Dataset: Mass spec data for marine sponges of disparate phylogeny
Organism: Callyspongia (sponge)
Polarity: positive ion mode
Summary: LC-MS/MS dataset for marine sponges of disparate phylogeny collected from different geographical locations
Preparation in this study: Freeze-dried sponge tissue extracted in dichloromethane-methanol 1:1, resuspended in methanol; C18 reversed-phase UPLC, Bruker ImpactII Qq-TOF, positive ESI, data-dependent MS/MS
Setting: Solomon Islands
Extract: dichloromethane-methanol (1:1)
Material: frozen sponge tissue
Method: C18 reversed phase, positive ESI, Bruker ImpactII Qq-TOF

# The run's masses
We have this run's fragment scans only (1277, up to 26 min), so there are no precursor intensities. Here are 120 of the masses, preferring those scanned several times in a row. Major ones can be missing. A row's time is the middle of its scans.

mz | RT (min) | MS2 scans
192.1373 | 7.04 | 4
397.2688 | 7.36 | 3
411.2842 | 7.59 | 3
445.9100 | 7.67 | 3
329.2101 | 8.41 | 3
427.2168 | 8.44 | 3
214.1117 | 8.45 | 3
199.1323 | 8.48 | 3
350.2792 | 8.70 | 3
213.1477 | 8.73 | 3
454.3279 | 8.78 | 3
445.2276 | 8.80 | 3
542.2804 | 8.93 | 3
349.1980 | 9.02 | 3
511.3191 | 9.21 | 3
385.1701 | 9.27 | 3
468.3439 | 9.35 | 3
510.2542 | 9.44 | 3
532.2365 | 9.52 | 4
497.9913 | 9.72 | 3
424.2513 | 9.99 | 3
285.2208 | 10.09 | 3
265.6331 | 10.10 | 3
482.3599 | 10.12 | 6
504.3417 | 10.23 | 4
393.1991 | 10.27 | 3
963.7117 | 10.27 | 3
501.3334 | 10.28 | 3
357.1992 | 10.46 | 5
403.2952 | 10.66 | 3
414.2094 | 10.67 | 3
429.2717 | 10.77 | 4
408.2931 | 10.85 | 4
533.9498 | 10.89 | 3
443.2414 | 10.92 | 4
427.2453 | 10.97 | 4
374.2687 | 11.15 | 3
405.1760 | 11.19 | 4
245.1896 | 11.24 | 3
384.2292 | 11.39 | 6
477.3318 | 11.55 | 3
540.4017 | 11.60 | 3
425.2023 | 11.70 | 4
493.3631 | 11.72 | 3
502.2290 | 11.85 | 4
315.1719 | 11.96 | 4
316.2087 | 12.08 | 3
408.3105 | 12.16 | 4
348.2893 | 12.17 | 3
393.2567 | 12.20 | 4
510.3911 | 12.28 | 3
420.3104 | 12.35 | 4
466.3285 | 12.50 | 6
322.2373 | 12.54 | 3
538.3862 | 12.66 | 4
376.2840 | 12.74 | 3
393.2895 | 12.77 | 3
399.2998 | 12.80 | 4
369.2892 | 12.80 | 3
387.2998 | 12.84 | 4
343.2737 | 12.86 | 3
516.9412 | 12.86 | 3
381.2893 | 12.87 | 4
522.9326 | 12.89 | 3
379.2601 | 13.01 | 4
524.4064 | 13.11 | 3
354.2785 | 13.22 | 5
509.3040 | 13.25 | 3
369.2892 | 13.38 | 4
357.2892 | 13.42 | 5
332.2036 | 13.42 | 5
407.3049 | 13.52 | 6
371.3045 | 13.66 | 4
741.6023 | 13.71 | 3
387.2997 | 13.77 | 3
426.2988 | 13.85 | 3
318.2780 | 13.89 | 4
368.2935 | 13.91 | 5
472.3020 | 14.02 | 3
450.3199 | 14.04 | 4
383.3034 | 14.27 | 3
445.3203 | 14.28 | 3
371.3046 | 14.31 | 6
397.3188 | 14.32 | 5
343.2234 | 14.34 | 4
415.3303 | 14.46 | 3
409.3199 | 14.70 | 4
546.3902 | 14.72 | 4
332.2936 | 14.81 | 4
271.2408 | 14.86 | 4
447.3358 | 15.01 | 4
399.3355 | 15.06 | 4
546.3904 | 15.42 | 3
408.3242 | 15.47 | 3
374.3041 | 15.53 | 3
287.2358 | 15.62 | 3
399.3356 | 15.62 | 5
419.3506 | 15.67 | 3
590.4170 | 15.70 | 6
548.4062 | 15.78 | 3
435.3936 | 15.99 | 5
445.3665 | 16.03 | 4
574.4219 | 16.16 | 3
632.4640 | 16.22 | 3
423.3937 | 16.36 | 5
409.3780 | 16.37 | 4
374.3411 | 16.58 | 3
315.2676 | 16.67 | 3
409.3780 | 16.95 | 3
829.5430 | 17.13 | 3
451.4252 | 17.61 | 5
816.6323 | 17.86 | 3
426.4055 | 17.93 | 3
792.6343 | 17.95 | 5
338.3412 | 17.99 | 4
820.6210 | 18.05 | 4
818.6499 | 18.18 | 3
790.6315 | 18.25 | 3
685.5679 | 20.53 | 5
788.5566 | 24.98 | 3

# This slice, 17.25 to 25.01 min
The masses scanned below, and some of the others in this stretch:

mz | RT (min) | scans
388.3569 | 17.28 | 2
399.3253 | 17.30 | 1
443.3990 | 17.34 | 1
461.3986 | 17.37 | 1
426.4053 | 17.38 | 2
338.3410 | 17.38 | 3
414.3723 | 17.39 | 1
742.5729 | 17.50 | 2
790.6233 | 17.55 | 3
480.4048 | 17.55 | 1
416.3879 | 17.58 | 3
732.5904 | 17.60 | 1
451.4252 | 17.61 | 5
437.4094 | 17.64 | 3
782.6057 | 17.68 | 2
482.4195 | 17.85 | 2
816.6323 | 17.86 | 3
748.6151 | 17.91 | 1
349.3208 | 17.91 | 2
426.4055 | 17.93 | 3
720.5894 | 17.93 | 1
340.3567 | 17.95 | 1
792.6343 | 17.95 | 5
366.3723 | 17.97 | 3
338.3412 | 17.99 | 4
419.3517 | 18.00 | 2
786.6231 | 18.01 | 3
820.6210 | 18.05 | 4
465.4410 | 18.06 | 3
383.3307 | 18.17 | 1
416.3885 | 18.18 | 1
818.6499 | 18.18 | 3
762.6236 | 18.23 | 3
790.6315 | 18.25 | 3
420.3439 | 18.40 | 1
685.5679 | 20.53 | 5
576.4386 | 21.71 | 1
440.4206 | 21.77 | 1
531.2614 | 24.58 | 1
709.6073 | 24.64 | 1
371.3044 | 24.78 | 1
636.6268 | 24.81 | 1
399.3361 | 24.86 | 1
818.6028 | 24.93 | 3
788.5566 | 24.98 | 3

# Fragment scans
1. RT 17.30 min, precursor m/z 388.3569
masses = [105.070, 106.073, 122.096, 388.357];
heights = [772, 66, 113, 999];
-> Fragments: 122.096 C8H12N+, 105.070 C8H9+. Tentatively N-(2-phenylethyl)octadecanamide, CCCCCCCCCCCCCCCCCC(=O)NCCc1ccccc1 or a related isomer (C26H45NO, [M+H]+). This structure is predicted, not taken from a compound database.

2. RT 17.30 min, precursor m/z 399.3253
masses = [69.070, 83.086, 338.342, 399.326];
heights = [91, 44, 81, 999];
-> Peaks explained: 83.086 C6H11+, 69.070 C5H9+. Tentative composition C27H43O2+.

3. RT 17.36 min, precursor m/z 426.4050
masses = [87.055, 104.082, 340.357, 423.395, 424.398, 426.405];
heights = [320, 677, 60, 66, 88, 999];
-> By mass alone: 104.082 C3H10N3O+, 87.055 C3H7N2O+. Formula candidates: C25H52N3O2+ 0.14.

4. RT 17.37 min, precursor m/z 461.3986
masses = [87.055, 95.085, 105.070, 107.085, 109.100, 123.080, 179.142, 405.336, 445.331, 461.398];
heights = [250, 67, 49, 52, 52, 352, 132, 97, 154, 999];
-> Neutral losses: C4H8 to 405.336. By mass alone: 123.080 C8H11O+, 109.100 C8H13+, 107.085 C8H11+, 95.085 C7H11+, 87.055 C3H7N2O+.

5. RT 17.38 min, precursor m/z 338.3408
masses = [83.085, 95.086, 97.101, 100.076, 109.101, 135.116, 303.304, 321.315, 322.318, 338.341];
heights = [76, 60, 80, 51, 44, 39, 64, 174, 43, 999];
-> Ion C22H44NO+, likely [M+H]+ of C22H43NO; structure open.

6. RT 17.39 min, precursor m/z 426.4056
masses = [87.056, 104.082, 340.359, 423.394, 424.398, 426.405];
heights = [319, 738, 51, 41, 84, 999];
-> By mass alone: 104.082 C3H10N3O+, 87.056 C3H7N2O+.

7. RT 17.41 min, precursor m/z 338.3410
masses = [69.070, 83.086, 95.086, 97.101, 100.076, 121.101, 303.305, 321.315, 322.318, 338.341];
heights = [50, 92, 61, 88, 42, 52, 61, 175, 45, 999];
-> Assigned ions: 321.315 C22H41O+, 303.305 C22H39+, 121.101 C9H13+, 97.101 C7H13+, 95.086 C7H11+, 83.086 C6H11+. Ion C22H44NO+, likely [M+H]+ of C22H43NO; structure open.

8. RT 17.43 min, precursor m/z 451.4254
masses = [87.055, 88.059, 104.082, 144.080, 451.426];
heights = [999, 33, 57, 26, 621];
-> Precursor ion composition C28H55N2O2+; no structure assigned.

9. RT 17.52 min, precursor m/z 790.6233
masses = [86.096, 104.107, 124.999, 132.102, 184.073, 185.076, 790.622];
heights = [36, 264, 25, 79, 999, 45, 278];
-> By mass alone: 132.102 C6H14NO2+, 104.107 C5H14NO+.

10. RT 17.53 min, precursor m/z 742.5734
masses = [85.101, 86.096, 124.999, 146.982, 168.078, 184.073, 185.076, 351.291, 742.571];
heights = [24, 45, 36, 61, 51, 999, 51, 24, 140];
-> Ion C42H81NO7P+, likely [M+H]+ of C42H80NO7P; structure open. Class: Glycerophospholipids.

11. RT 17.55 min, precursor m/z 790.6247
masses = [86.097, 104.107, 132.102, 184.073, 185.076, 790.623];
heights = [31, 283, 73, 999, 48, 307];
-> By mass alone: 132.102 C6H14NO2+, 104.107 C5H14NO+.

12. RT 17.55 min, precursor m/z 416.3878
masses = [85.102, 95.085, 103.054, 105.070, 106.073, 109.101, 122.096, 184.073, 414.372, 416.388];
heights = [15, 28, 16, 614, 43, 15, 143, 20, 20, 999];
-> Assigned ions: 122.096 C8H12N+, 105.070 C8H9+, 95.085 C7H11+. Ion C28H50NO+, likely [M+H]+ of C28H49NO; structure open.
Possible structures for C28H49NO [M+H]+ (probability): 17% CCCCCCCCCCCCCCCCCCCC(=O)NCCc1ccccc1 (in silico) | 83% other

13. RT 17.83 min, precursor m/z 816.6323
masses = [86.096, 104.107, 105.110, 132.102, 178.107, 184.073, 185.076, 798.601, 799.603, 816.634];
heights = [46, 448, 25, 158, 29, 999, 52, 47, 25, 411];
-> By mass alone: 132.102 C6H14NO2+, 104.107 C5H14NO+.

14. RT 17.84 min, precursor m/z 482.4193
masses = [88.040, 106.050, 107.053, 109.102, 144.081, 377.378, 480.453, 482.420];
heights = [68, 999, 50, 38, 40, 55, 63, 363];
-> Fragments: 377.378 C26H49O+, 144.081 C10H10N+, 106.050 C3H8NO3+, 88.040 C3H6NO2+. Tentative composition C29H56NO4+.

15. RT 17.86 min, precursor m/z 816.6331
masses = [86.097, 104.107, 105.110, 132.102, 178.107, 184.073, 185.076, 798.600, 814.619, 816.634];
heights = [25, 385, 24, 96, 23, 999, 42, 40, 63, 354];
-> By mass alone: 132.102 C6H14NO2+, 104.107 C5H14NO+.

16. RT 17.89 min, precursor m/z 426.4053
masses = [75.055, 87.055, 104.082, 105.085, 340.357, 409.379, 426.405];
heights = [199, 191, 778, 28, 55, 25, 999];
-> Formula candidates: C25H52N3O2+ 0.85. Top candidate: [M+H]+ of C25H51N3O2. Assuming C25H52N3O2+: fragment formulas: 340.357 C22H46NO+, 104.082 C3H10N3O+, 87.055 C3H7N2O+, 75.055 C2H7N2O+.

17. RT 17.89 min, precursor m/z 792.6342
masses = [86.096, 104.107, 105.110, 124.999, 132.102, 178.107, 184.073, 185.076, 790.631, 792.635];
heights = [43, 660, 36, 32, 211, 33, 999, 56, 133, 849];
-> By mass alone: 132.102 C6H14NO2+, 104.107 C5H14NO+.

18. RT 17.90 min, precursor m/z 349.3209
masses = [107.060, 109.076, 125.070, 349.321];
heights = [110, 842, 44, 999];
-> Fragment formulas: 125.070 C6H9N2O+, 109.076 C6H9N2+, 107.060 C6H7N2+. Tentative composition C22H41N2O+.

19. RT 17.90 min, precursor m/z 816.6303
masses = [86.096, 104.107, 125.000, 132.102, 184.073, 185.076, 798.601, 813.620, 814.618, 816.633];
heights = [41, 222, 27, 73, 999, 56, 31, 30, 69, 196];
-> By mass alone: 132.102 C6H14NO2+, 104.107 C5H14NO+.

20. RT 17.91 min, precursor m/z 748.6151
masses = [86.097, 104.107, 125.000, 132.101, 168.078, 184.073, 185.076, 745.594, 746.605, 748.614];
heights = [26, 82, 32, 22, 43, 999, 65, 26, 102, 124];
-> Fragment formulas: 184.073 C5H15NO4P+, 168.078 C5H15NO3P+, 104.107 C5H14NO+. Lipid PC O-34:0 (C42H86NO7P, [M+H]+); chains and positions are not fixed.

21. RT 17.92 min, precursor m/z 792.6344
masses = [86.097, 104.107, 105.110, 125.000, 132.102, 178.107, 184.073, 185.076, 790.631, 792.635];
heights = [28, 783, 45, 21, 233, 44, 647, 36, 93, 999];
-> By mass alone: 132.102 C6H14NO2+, 104.107 C5H14NO+.

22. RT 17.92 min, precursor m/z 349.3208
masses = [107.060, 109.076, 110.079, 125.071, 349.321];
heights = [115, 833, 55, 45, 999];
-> Assigned product ions: 125.071 C6H9N2O+, 109.076 C6H9N2+, 107.060 C6H7N2+. Tentative composition C22H41N2O+.

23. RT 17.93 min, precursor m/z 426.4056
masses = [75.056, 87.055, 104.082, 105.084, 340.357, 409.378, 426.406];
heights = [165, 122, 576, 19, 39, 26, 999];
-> Formula candidates: C25H52N3O2+ 0.67. Top candidate: [M+H]+ of C25H51N3O2. Assuming C25H52N3O2+: fragment formulas: 104.082 C3H10N3O+, 75.056 C2H7N2O+.

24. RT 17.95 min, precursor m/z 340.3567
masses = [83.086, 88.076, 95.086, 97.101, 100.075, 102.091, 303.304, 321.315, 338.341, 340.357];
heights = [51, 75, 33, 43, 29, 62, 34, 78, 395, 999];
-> Peaks explained: 102.091 C5H12NO+, 97.101 C7H13+, 88.076 C4H10NO+, 83.086 C6H11+. Ion C22H46NO+, likely [M+H]+ of C22H45NO; structure open.

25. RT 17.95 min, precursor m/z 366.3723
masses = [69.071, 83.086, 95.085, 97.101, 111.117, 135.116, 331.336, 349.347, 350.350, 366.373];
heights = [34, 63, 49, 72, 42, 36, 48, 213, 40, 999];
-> Neutral losses: NH3 to 349.347, H2O + NH3 to 331.336. Assigned product ions: 349.347 C24H45O+, 97.101 C7H13+, 83.086 C6H11+. Ion C24H48NO+, likely [M+H]+ of C24H47NO; structure open.

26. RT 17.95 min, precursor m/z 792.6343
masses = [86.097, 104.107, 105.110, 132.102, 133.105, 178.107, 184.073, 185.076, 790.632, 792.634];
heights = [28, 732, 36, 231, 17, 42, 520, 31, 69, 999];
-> By mass alone: 132.102 C6H14NO2+, 104.107 C5H14NO+.

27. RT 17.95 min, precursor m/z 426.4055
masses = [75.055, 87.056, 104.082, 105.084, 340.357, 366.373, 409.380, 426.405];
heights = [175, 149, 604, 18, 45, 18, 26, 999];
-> By mass alone: 104.082 C3H10N3O+, 87.056 C3H7N2O+, 75.055 C2H7N2O+. Formula candidates: C25H52N3O2+ 0.71. Top candidate: [M+H]+ of C25H51N3O2.

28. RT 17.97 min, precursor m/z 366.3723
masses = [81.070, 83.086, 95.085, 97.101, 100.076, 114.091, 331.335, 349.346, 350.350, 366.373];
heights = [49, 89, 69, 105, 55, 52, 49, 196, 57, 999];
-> Neutral losses: NH3 to 349.346, H2O + NH3 to 331.335. Assigned ions: 349.346 C24H45O+, 114.091 C6H12NO+, 100.076 C5H10NO+, 97.101 C7H13+, 95.085 C7H11+, 83.086 C6H11+. Ion C24H48NO+, likely [M+H]+ of C24H47NO; structure open. Class: Fatty Acyls.

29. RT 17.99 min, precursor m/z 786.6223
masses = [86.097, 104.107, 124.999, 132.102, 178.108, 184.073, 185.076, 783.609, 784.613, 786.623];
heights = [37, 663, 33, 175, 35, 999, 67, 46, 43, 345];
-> By mass alone: 132.102 C6H14NO2+, 104.107 C5H14NO+.

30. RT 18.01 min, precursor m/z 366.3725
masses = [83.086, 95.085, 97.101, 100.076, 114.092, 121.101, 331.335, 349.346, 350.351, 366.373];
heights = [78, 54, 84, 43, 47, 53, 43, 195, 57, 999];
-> Neutral losses: NH3 to 349.346, H2O + NH3 to 331.335. Assigned product ions: 349.346 C24H45O+, 121.101 C9H13+, 114.092 C6H12NO+, 97.101 C7H13+, 95.085 C7H11+, 83.086 C6H11+. Tentatively the lipid FA 24:1 amide (C24H47NO, [M+H]+).

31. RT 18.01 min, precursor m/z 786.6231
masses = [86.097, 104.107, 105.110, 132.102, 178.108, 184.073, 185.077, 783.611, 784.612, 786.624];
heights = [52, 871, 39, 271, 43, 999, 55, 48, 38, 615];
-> By mass alone: 132.102 C6H14NO2+, 104.107 C5H14NO+, 86.097 C5H12N+.

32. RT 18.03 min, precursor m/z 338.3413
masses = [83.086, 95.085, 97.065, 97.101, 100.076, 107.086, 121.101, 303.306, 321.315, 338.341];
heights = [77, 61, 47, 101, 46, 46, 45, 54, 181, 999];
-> Neutral losses: NH3 to 321.315. Fragment formulas: 321.315 C22H41O+, 97.101 C7H13+, 95.085 C7H11+, 83.086 C6H11+. Ion C22H44NO+, likely [M+H]+ of C22H43NO; structure open. Class: Fatty Acyls.

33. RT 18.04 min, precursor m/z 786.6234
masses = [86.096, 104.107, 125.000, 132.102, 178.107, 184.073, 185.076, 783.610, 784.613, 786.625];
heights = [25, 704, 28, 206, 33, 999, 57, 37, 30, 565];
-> By mass alone: 132.102 C6H14NO2+, 104.107 C5H14NO+.

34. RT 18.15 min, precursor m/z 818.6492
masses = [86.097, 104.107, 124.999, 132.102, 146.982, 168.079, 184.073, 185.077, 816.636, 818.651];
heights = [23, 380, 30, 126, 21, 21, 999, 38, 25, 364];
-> By mass alone: 132.102 C6H14NO2+, 104.107 C5H14NO+.

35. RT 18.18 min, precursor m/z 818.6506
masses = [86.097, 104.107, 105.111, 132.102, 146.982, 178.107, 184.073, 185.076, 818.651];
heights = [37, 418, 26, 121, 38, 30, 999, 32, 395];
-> By mass alone: 132.102 C6H14NO2+, 104.107 C5H14NO+.

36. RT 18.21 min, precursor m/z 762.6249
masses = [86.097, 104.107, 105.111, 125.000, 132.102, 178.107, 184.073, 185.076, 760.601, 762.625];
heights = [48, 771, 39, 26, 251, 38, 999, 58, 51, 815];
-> Tentatively the lipid PC O-35:1 (C43H86NO7P, [M+H]+). The selected precursor is its M+2 isotope peak.

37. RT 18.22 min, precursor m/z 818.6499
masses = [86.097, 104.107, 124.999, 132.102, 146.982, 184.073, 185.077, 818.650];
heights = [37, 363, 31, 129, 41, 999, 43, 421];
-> By mass alone: 132.102 C6H14NO2+, 104.107 C5H14NO+.

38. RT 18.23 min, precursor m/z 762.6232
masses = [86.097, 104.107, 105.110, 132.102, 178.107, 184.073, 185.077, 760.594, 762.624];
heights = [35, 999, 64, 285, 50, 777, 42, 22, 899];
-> Tentatively the lipid PC O-35:1 (C43H86NO7P, [M+H]+). The selected precursor is its M+2 isotope peak.

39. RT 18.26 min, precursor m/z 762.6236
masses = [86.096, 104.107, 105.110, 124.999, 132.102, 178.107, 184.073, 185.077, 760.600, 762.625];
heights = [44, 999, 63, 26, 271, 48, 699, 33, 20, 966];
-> Tentatively the lipid PC O-35:1 (C43H86NO7P, [M+H]+). The selected precursor is its M+2 isotope peak.

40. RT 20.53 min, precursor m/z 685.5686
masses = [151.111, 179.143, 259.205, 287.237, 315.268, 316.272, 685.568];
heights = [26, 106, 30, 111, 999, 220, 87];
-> Formula candidates: C39H77N2O7+ 0.10.

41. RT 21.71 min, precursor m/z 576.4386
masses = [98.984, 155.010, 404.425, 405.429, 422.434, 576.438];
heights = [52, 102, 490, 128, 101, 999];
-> Formula candidates: C31H63NO6P+ 0.21.

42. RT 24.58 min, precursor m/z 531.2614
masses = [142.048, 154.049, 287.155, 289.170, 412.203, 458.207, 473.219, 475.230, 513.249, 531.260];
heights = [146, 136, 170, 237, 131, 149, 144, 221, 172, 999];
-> Neutral losses: H2O to 513.249.

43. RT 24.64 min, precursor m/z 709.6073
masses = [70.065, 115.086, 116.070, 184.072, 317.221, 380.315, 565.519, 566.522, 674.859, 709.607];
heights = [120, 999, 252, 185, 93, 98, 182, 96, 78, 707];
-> Assigned ions: 565.519 C36H69O4+, 116.070 C5H10NO2+, 115.086 C5H11N2O+, 70.065 C4H8N+. Tentative composition C42H81N2O6+.
Possible structures for C42H80N2O6 [M+H]+ (probability): 44% CCCCCCCCCCCCCCCC(CC(=O)NC(CCCN)C(=O)O)OC(=O)CC(O)CCCCCCCC1CC1CCCCCC | 56% other

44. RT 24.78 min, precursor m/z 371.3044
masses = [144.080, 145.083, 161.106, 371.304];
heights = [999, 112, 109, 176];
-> Fragment formulas: 161.106 C10H13N2+, 144.080 C10H10N+. [M+H]+ of C24H38N2O; probably tryptamine-C14:0, CCCCCCCCCCCCCC(=O)NCCc1c[nH]c2ccccc12 or a near isomer. Class: Indoles and derivatives.
Possible structures for C24H38N2O [M+H]+ (probability): 24% tryptamine-C14:0, CCCCCCCCCCCCCC(=O)NCCc1c[nH]c2ccccc12 | 76% other

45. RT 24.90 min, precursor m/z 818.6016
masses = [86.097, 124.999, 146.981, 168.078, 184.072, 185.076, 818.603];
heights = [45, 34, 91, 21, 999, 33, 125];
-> Peaks explained: 184.072 C5H15NO4P+, 86.097 C5H12N+. Ion C48H85NO7P+, likely [M+H]+ of C48H84NO7P; structure open. Class: Glycerophospholipids.

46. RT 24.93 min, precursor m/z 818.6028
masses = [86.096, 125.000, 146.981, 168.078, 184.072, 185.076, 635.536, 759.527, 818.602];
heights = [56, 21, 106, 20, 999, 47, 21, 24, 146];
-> Fragment formulas: 184.072 C5H15NO4P+, 86.096 C5H12N+. Ion C48H85NO7P+, likely [M+H]+ of C48H84NO7P; structure open.

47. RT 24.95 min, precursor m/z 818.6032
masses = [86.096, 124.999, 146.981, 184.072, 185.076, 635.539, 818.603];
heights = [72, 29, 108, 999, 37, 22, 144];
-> Assigned ions: 184.072 C5H15NO4P+, 86.096 C5H12N+. Ion C48H85NO7P+, likely [M+H]+ of C48H84NO7P; structure open.

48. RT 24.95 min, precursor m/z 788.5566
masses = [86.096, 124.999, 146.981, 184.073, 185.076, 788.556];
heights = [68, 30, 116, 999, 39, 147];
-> Tentative composition C44H80NNaO7P+. A better scan would help confirm this.

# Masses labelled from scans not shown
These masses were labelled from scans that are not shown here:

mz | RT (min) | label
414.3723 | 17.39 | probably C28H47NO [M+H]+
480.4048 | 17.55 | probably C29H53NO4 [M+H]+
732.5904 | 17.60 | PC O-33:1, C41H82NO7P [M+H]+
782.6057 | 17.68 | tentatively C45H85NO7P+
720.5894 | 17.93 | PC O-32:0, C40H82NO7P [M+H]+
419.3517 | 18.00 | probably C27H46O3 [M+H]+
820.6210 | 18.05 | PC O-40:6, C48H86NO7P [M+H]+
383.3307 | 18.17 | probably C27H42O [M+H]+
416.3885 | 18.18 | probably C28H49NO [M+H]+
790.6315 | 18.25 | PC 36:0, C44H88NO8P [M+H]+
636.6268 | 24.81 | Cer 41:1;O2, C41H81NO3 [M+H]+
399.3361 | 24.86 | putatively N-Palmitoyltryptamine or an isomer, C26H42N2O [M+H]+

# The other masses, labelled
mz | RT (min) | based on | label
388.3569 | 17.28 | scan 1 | tentatively N-(2-phenylethyl)octadecanamide or an isomer, C26H45NO [M+H]+
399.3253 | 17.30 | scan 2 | tentatively C27H43O2+
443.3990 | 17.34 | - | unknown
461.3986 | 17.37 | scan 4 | unknown
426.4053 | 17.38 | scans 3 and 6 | unknown
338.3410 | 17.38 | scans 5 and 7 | probably C22H43NO [M+H]+
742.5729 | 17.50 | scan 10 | probably C42H80NO7P [M+H]+
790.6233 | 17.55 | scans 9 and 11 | unknown
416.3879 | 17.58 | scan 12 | probably C28H49NO [M+H]+
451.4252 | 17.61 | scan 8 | C28H55N2O2+
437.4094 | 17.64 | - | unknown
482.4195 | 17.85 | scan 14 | tentatively C29H56NO4+
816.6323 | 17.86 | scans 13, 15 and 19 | unknown
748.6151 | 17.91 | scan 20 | PC O-34:0, C42H86NO7P [M+H]+
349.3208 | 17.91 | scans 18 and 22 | tentatively C22H41N2O+
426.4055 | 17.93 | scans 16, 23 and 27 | unknown
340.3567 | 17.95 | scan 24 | probably C22H45NO [M+H]+
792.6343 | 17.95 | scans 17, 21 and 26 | unknown
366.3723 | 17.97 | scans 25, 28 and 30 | tentatively FA 24:1 amide, C24H47NO [M+H]+, usually a lab contaminant
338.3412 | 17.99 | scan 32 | probably C22H43NO [M+H]+
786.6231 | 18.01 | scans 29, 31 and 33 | unknown
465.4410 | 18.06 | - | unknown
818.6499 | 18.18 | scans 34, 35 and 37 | unknown
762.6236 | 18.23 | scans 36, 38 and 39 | perhaps an isotope peak of C43H87NO7P+
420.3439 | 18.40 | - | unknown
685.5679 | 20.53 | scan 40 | unknown
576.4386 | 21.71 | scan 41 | unknown
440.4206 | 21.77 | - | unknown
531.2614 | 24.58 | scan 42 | unknown
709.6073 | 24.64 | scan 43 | tentatively C42H81N2O6+
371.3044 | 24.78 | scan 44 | likely tryptamine-C14:0 or an isomer, C24H38N2O [M+H]+
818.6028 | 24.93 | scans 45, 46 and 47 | probably C48H84NO7P [M+H]+
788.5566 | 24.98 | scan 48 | tentatively C44H80NNaO7P+